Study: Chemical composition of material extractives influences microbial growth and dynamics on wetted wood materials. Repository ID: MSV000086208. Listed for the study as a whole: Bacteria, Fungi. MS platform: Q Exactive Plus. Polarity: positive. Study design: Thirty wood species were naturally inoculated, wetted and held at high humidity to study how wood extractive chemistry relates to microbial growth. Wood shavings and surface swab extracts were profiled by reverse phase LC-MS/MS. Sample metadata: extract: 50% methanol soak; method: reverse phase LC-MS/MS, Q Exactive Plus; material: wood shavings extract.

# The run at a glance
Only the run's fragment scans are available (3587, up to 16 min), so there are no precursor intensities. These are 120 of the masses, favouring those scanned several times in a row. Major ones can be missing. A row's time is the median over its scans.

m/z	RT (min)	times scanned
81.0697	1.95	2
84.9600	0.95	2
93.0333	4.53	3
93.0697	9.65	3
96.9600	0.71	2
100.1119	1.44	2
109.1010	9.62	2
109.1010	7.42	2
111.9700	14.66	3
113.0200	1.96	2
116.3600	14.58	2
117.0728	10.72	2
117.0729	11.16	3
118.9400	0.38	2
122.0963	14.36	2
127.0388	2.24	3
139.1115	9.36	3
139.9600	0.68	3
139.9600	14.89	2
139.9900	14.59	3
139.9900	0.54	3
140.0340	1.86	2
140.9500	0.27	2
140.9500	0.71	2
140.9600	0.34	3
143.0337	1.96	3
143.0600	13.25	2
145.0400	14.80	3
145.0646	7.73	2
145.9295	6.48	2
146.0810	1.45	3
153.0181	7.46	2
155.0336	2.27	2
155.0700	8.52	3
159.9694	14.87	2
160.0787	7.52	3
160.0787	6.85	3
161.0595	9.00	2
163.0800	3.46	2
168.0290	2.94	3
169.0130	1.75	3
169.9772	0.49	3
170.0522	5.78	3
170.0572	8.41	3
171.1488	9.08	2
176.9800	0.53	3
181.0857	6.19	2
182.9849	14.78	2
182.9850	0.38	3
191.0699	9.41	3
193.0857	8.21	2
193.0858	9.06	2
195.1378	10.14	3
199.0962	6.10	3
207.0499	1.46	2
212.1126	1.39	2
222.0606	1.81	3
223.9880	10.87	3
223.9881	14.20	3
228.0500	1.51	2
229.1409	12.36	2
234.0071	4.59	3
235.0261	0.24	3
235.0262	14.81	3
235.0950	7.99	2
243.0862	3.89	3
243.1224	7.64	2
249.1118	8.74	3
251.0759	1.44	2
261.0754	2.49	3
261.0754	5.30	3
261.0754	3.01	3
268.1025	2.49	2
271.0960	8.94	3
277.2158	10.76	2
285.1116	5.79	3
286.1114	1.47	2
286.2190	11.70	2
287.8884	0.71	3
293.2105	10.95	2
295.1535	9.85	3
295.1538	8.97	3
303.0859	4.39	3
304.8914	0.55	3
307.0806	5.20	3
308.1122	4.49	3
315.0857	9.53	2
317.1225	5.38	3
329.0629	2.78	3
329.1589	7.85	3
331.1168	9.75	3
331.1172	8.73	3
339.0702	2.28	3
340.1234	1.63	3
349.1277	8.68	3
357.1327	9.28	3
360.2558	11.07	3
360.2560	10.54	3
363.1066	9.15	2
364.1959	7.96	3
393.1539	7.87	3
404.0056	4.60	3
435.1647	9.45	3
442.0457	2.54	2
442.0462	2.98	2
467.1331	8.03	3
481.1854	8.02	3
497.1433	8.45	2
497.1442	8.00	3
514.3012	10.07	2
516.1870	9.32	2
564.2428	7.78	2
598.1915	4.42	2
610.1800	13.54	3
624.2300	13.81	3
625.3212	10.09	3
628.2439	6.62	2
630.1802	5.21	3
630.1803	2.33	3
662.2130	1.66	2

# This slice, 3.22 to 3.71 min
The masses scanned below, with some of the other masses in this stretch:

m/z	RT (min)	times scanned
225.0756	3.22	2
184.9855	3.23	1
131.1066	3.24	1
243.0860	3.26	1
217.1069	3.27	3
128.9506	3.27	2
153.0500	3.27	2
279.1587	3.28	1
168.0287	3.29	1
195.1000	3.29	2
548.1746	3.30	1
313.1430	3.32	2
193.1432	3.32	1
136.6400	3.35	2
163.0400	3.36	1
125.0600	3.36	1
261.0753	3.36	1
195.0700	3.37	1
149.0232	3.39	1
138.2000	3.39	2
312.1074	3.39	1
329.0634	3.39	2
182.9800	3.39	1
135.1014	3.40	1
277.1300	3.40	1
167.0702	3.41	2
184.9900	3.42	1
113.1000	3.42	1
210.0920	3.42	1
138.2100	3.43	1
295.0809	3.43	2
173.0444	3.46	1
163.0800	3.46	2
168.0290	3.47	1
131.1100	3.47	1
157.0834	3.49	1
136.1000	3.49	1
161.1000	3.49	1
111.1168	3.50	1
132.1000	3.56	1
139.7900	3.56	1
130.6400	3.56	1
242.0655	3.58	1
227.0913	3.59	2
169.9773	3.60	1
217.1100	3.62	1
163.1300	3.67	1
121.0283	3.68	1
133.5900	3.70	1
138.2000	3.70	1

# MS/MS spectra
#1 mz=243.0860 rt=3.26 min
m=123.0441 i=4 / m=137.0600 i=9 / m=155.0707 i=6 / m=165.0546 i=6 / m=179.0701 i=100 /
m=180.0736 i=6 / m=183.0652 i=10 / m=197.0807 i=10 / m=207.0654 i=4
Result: Ion C11H15O6+, likely [M+H]+ of C11H14O6; structure open. Confidence 0.99.
Annotated peaks:
  137.0600 = C8H9O2+
  155.0707 = C8H11O3+ loss of C3H4O3
  165.0546 = C9H9O3+ loss of C2H6O3
  179.0701 = C10H11O3+ loss of CH2O2 + H2O
  183.0652 = C9H11O4+ loss of C2H4O2
  197.0807 = C10H13O4+ loss of CH2O2

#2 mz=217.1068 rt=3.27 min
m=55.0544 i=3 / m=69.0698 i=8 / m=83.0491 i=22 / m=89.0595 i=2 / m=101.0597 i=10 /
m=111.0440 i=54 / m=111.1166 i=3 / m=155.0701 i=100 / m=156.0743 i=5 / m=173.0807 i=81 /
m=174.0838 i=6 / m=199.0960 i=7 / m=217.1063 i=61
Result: Composition C10H17O5+; not identified further. Confidence 0.99.
Annotated peaks:
  69.0698 = C5H9+
  83.0491 = C5H7O+
  101.0597 = C5H9O2+
  111.0440 = C6H7O2+
  155.0701 = C8H11O3+ loss of C2H6O2
  173.0807 = C8H13O4+ loss of C2H4O
  199.0960 = C10H15O4+ loss of H2O
  217.1063 = C10H17O5+ (precursor)

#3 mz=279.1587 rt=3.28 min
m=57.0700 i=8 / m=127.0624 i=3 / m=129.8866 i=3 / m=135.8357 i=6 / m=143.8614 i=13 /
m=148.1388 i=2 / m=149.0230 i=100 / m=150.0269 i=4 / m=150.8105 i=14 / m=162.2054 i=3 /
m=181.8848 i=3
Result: Ion C16H23O4+, likely [M+H]+ of C16H22O4; structure open. Confidence 0.91.
Annotated peaks:
  57.0700 = C4H9+
  149.0230 = C8H5O3+
Structure candidates for C16H22O4 [M+H]+, most likely first:
  Dibutyl phthalate, CCCCOC(=O)c1ccccc1C(=O)OCCCC, p=0.43
  Diisobutyl phthalate, CC(C)COC(=O)c1ccccc1C(=O)OCC(C)C, p=0.07
  MEHP, CCCCC(CC)COC(=O)c1ccccc1C(=O)O, p=0.04
  Octyl hydrogen phthalate, CCCCCCCCOC(=O)c1ccccc1C(=O)O, p=0.04
  none of these, p=0.42

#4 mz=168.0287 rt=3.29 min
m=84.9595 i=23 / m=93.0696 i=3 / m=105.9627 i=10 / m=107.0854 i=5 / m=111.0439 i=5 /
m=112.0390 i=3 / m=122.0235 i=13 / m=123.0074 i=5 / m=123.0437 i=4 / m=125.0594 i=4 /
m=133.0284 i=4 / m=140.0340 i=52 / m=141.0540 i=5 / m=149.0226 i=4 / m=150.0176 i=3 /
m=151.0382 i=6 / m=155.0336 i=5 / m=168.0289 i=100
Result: Ion C7H6NO4+, likely [M+H]+ of C7H5NO4; structure open. Confidence 0.78.
Annotated peaks:
  112.0390 = C5H6NO2+ loss of C2O2
  122.0235 = C6H4NO2+ loss of CH2O2
  140.0340 = C6H6NO3+ loss of CO
  150.0176 = C7H4NO3+ loss of H2O
  168.0289 = C7H6NO4+ (precursor)

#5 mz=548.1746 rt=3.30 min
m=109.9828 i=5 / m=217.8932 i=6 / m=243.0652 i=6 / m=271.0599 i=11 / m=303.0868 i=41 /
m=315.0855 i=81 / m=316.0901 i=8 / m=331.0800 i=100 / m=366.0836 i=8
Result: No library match. Formula: undetermined.

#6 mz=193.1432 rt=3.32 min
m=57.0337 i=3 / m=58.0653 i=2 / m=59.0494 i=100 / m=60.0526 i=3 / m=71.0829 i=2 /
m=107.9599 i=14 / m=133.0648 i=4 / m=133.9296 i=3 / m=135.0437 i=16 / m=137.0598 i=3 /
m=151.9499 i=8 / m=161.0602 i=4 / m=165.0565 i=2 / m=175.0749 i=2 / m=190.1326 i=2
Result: Ion C9H21O4+, likely [M+H]+ of C9H20O4; structure open. Confidence 0.96.
Annotated peaks:
  59.0494 = C3H7O+
Structure candidates for C9H20O4 [M+H]+, most likely first:
  2-[2-(2-hydroxypropoxy)propoxy]propan-1-ol, CC(O)COC(C)COC(C)CO, p=0.26
  3-[3-(3-hydroxypropoxy)propoxy]propan-1-ol, OCCCOCCCOCCCO, p=0.03
  none of these, p=0.71

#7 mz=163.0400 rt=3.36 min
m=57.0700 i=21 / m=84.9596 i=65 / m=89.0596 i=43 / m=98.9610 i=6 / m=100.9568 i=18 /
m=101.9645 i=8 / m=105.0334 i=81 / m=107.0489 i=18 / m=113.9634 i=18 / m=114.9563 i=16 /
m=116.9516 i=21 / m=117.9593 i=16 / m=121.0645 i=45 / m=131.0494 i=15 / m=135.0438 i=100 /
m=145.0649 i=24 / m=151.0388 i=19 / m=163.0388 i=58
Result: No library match. Formula: undetermined. By mass alone: 107.0489 C7H7O+, 89.0596 C4H9O2+. Commonly read as 89.0596 (polyethylene glycol unit), though other structures fit.

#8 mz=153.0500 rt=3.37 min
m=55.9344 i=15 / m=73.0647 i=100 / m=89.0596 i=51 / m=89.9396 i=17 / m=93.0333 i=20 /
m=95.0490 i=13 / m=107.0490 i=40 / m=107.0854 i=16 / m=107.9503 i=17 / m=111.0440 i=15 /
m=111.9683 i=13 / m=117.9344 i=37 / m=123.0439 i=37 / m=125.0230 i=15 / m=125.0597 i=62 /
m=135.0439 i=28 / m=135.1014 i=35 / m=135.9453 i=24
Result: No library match. Formula: undetermined.

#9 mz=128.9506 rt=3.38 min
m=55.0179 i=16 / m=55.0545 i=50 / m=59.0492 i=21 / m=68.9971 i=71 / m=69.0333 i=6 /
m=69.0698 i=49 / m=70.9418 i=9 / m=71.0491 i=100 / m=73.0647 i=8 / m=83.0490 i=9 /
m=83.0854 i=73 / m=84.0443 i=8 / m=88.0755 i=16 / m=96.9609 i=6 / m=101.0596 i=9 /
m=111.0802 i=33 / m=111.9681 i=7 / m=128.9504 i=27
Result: Best ion formula, uncertain: C2H3Cl2O2+. The call may need more than this one scan. Much of the strong signal is not assigned to this ion.

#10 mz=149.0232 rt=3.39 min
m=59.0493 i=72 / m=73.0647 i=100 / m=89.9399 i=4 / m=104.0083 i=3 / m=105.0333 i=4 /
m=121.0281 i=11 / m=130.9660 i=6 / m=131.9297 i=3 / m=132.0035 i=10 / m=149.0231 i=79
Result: Best ion formula, uncertain: C8H5O3+. This scan alone may not settle the call. Much of the strong signal is not assigned to this ion.

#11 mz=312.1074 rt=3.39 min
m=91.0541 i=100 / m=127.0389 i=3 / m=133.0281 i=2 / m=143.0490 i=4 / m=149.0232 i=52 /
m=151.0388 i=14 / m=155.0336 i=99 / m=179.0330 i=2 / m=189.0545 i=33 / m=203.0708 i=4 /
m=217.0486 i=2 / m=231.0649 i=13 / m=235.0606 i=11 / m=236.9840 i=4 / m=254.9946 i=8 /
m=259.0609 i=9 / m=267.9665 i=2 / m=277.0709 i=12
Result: Composition C14H18NO7+; not identified further. Confidence 0.90.
Annotated peaks:
  91.0541 = C7H7+
  143.0490 = C10H7O+
  149.0232 = C8H5O3+
  151.0388 = C8H7O3+
  155.0336 = C7H7O4+
  189.0545 = C11H9O3+
  203.0708 = C12H11O3+
  231.0649 = C13H11O4+
  235.0606 = C12H11O5+ loss of C2H7NO2
  277.0709 = C14H13O6+ loss of H2O + NH3

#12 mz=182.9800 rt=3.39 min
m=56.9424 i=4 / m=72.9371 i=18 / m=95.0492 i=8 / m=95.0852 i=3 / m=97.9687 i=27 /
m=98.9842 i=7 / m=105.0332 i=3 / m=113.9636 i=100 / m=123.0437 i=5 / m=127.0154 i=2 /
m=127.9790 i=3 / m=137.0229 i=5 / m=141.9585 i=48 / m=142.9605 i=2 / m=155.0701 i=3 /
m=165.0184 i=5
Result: Reads as inorganic or metal-containing ion. Confidence 0.80.

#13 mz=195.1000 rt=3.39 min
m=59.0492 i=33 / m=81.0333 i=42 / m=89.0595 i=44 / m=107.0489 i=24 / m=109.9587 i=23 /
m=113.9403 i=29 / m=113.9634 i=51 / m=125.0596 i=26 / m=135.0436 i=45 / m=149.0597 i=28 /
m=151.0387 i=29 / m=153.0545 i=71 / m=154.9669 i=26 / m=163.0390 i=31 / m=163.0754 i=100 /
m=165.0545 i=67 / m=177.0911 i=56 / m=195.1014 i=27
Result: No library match. Formula: undetermined. By mass alone: 153.0545 C8H9O3+, 125.0596 C7H9O2+, 107.0489 C7H7O+, 89.0595 C4H9O2+, 81.0333 C5H5O+, 59.0492 C3H7O+. Commonly read as 89.0595 (polyethylene glycol unit), though other structures fit.

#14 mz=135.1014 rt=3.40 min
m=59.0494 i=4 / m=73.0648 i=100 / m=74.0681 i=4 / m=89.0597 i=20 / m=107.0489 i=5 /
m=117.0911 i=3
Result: Composition C6H15O3+; not identified further. Confidence 1.00.
Annotated peaks:
  73.0648 = C4H9O+ loss of C2H6O2
  89.0597 = C4H9O2+ loss of C2H6O

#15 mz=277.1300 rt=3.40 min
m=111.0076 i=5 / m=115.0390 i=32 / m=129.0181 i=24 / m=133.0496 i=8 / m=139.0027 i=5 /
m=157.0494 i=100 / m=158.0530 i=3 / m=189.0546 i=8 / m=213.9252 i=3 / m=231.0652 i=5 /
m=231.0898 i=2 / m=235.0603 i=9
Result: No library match. Formula: undetermined. By mass alone: 157.0494 C7H9O4+, 133.0496 C5H9O4+, 129.0181 C5H5O4+, 115.0390 C5H7O3+.

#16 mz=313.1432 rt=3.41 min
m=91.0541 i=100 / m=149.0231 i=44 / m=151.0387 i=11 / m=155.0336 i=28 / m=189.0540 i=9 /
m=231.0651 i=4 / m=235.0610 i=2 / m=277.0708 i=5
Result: [M+H]+ of C19H20O4: Benzyl butyl phthalate, CCCCOC(=O)c1ccccc1C(=O)OCc1ccccc1, or an isomer much like it. Confidence 0.93. Class: Benzene and substituted derivatives.
Annotated peaks:
  91.0541 = C7H7+
  149.0231 = C8H5O3+
  151.0387 = C8H7O3+
  155.0336 = C7H7O4+
  189.0540 = C11H9O3+
Structure candidates for C19H20O4 [M+H]+, most likely first:
  Benzyl butyl phthalate, CCCCOC(=O)c1ccccc1C(=O)OCc1ccccc1, p=0.46
  none of these, p=0.54

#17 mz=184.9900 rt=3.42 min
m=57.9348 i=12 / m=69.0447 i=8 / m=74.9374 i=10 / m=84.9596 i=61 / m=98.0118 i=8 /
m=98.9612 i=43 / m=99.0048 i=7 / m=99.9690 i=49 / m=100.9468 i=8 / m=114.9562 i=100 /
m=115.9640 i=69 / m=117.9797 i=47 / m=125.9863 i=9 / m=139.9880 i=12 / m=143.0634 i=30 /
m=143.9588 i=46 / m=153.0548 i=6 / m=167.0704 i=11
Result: Reads as inorganic or metal-containing ion. Confidence 0.80.

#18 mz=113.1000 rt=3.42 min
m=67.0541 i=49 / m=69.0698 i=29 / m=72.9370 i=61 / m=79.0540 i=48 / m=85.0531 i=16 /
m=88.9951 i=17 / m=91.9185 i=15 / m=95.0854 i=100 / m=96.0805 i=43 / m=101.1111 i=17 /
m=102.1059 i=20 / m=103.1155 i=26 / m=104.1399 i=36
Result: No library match. Formula: undetermined.

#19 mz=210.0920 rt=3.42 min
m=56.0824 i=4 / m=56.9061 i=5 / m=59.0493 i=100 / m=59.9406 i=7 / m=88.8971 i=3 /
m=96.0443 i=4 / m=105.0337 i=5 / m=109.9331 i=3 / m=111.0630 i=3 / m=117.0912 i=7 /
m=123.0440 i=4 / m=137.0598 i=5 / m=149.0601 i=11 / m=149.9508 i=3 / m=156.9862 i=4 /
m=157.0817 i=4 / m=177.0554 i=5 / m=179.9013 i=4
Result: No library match. Formula: undetermined. By mass alone: 117.0912 C6H13O2+, 59.0493 C3H7O+.

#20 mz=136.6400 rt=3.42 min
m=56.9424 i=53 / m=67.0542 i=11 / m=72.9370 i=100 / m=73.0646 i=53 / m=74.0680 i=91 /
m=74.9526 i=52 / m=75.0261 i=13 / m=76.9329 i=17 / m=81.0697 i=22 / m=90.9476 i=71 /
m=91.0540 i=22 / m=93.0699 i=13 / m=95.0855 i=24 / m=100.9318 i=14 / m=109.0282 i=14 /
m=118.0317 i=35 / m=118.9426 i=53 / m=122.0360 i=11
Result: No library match. Formula: undetermined.

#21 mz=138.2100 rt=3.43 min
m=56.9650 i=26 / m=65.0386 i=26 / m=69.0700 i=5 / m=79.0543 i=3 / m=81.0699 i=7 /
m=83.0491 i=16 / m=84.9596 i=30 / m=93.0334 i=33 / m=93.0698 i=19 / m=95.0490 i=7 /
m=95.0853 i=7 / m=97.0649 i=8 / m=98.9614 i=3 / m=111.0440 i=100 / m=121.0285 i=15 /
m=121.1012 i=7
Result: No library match. Formula: undetermined.

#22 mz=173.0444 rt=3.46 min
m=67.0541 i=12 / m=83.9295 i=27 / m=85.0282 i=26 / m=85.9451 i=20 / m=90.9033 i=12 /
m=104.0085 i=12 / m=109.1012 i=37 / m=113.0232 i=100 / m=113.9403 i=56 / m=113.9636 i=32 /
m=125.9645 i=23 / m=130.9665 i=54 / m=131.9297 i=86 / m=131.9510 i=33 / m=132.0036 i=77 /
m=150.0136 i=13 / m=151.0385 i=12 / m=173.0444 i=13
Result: Best ion formula, uncertain: C7H9O5+. This ion alone may not settle the call. Much of the strong signal is not assigned to this ion.

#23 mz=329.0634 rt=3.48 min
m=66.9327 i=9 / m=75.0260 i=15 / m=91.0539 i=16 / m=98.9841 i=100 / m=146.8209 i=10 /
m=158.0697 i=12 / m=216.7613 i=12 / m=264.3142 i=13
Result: Best ion formula, uncertain: C15H14NaO7+. This ion alone may not settle the call. Confidence 0.63.
Annotated peaks:
  91.0539 = C7H7+
  158.0697 = C9H11NaO+•

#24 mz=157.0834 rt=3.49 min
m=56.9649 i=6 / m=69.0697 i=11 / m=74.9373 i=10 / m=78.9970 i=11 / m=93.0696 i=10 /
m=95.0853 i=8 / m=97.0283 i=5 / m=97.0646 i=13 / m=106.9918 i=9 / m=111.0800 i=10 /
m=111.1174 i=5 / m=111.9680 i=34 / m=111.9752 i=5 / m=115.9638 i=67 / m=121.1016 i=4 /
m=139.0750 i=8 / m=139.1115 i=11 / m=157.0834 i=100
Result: Composition C6H14NaO3+; not identified further. This ion alone may not settle the call. Much of the strong signal is not assigned to this ion.

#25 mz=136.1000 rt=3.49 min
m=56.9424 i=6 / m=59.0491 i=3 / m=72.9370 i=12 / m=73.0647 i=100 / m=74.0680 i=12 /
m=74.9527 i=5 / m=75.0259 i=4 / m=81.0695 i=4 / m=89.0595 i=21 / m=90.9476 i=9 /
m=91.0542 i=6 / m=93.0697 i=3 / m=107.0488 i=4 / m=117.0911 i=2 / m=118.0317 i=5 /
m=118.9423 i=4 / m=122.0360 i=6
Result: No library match. Formula: undetermined. By mass alone: 91.0542 C7H7+.

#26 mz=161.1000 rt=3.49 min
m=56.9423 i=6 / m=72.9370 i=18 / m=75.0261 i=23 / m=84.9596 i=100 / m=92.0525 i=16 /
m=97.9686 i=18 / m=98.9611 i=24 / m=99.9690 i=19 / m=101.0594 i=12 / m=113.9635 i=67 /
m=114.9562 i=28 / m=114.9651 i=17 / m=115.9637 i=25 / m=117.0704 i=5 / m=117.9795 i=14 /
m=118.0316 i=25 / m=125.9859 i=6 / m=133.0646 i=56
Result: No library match. Formula: undetermined.

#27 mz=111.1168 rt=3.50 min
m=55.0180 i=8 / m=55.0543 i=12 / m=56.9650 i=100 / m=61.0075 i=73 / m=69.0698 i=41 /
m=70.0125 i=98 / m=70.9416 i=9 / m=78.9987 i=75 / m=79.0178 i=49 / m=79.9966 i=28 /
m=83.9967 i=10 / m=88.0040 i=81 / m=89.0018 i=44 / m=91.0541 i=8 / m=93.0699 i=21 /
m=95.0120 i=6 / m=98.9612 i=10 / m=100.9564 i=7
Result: Best ion formula, uncertain: C8H15+. Possibly formed in the source. Much of the strong signal is not assigned to this ion.

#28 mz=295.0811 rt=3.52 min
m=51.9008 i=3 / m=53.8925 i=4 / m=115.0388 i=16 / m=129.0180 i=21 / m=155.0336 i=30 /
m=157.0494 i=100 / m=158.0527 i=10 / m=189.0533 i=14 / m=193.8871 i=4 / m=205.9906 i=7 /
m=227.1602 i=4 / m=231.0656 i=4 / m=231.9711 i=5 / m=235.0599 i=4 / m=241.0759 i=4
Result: Best ion formula, uncertain: C14H15O7+. Confidence 0.89.
Annotated peaks:
  115.0388 = C5H7O3+
  129.0180 = C5H5O4+
  155.0336 = C7H7O4+
  157.0494 = C7H9O4+
  231.0656 = C13H11O4+ loss of CH2O2 + H2O
  235.0599 = C12H11O5+ loss of C2H4O2

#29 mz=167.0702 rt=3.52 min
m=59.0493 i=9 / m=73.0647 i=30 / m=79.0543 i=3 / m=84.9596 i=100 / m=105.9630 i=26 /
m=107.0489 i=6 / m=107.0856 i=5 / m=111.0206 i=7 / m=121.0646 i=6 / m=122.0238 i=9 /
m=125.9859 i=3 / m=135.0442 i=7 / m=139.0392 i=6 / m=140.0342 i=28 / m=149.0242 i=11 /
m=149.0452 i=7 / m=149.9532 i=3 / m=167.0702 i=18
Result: Ion C9H11O3+, likely [M+H]+ of C9H10O3; structure open. Much of the strong signal is not assigned to this ion.

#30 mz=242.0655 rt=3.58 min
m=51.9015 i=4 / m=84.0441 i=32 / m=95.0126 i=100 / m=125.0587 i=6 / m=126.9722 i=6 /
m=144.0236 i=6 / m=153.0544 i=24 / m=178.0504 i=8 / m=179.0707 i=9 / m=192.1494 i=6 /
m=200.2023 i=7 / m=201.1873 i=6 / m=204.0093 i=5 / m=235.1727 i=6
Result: Ion C10H12NO6+, likely [M+H]+ of C10H11NO6; structure open. Confidence 0.83.
Annotated peaks:
  84.0441 = C4H6NO+
  95.0126 = C5H3O2+
  125.0587 = C7H9O2+
  153.0544 = C8H9O3+ loss of C2H3NO3
  178.0504 = C9H8NO3+ loss of CH2O2 + H2O

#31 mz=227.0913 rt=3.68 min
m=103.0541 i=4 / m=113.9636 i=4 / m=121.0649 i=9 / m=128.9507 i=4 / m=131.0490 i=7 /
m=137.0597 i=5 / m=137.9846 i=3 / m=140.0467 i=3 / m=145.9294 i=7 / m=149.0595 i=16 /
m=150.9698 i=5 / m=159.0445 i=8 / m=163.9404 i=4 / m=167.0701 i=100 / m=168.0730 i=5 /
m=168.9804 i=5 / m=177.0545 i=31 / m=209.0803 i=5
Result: Ion C11H15O5+, likely [M+H]+ of C11H14O5; structure open. Confidence 0.97.
Annotated peaks:
  103.0541 = C8H7+
  121.0649 = C8H9O+
  131.0490 = C9H7O+
  137.0597 = C8H9O2+ loss of C3H6O3
  149.0595 = C9H9O2+ loss of C2H6O3
  159.0445 = C10H7O2+
  167.0701 = C9H11O3+ loss of C2H4O2
  177.0545 = C10H9O3+
  209.0803 = C11H13O4+ loss of H2O

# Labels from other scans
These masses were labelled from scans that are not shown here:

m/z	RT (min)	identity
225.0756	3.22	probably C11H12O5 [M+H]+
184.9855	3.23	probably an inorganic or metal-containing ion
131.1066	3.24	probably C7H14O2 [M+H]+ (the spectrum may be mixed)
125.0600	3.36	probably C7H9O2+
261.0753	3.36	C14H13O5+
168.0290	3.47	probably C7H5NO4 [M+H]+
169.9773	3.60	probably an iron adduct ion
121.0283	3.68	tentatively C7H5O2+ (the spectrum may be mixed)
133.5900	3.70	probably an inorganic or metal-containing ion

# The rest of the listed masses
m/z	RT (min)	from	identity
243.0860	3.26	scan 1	probably C11H14O6 [M+H]+
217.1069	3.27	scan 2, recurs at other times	C10H17O5+ (perhaps background, or a peak's tail)
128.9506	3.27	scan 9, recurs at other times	tentatively C2H3Cl2O2+ (the spectrum may be mixed) (perhaps background, or a peak's tail)
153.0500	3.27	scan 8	unknown
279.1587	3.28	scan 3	probably C16H22O4 [M+H]+
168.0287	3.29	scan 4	probably C7H5NO4 [M+H]+
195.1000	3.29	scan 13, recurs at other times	unknown (perhaps background, or a peak's tail)
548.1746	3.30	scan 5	unknown
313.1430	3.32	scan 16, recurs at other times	Benzyl butyl phthalate or an isomer, C19H20O4 [M+H]+, usually a lab contaminant (perhaps background, or a peak's tail)
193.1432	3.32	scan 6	probably C9H20O4 [M+H]+
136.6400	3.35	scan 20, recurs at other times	unknown (perhaps background, or a peak's tail)
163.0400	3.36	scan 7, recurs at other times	unknown (perhaps background, or a peak's tail)
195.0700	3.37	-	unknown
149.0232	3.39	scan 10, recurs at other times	tentatively C8H5O3+ (the spectrum may be mixed) (perhaps background, or a peak's tail)
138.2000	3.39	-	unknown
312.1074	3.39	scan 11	C14H18NO7+
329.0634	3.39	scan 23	tentatively C15H14NaO7+
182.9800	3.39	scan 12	probably an inorganic or metal-containing ion
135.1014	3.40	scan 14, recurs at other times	C6H15O3+ (perhaps background, or a peak's tail)
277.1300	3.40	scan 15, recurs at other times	unknown (perhaps background, or a peak's tail)
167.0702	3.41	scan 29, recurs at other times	probably C9H10O3 [M+H]+ (the spectrum may be mixed) (perhaps background, or a peak's tail)
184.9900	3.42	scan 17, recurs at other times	probably an inorganic or metal-containing ion (perhaps background, or a peak's tail)
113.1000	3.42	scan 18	unknown
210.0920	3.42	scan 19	unknown
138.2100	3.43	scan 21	unknown
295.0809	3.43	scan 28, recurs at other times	tentatively C14H15O7+ (perhaps background, or a peak's tail)
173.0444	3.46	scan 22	tentatively C7H9O5+ (the spectrum may be mixed)
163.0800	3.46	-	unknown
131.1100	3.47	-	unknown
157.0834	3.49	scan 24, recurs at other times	probably C6H14NaO3+ (the spectrum may be mixed) (perhaps background, or a peak's tail)
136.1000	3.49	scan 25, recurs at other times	unknown (perhaps background, or a peak's tail)
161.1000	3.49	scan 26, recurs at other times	unknown (perhaps background, or a peak's tail)
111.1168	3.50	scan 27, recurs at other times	tentatively C8H15+ (the spectrum may be mixed) (perhaps background, or a peak's tail)
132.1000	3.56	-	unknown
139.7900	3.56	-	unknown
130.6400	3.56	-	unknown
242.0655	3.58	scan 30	probably C10H11NO6 [M+H]+
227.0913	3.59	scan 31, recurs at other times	probably C11H14O5 [M+H]+ (perhaps background, or a peak's tail)
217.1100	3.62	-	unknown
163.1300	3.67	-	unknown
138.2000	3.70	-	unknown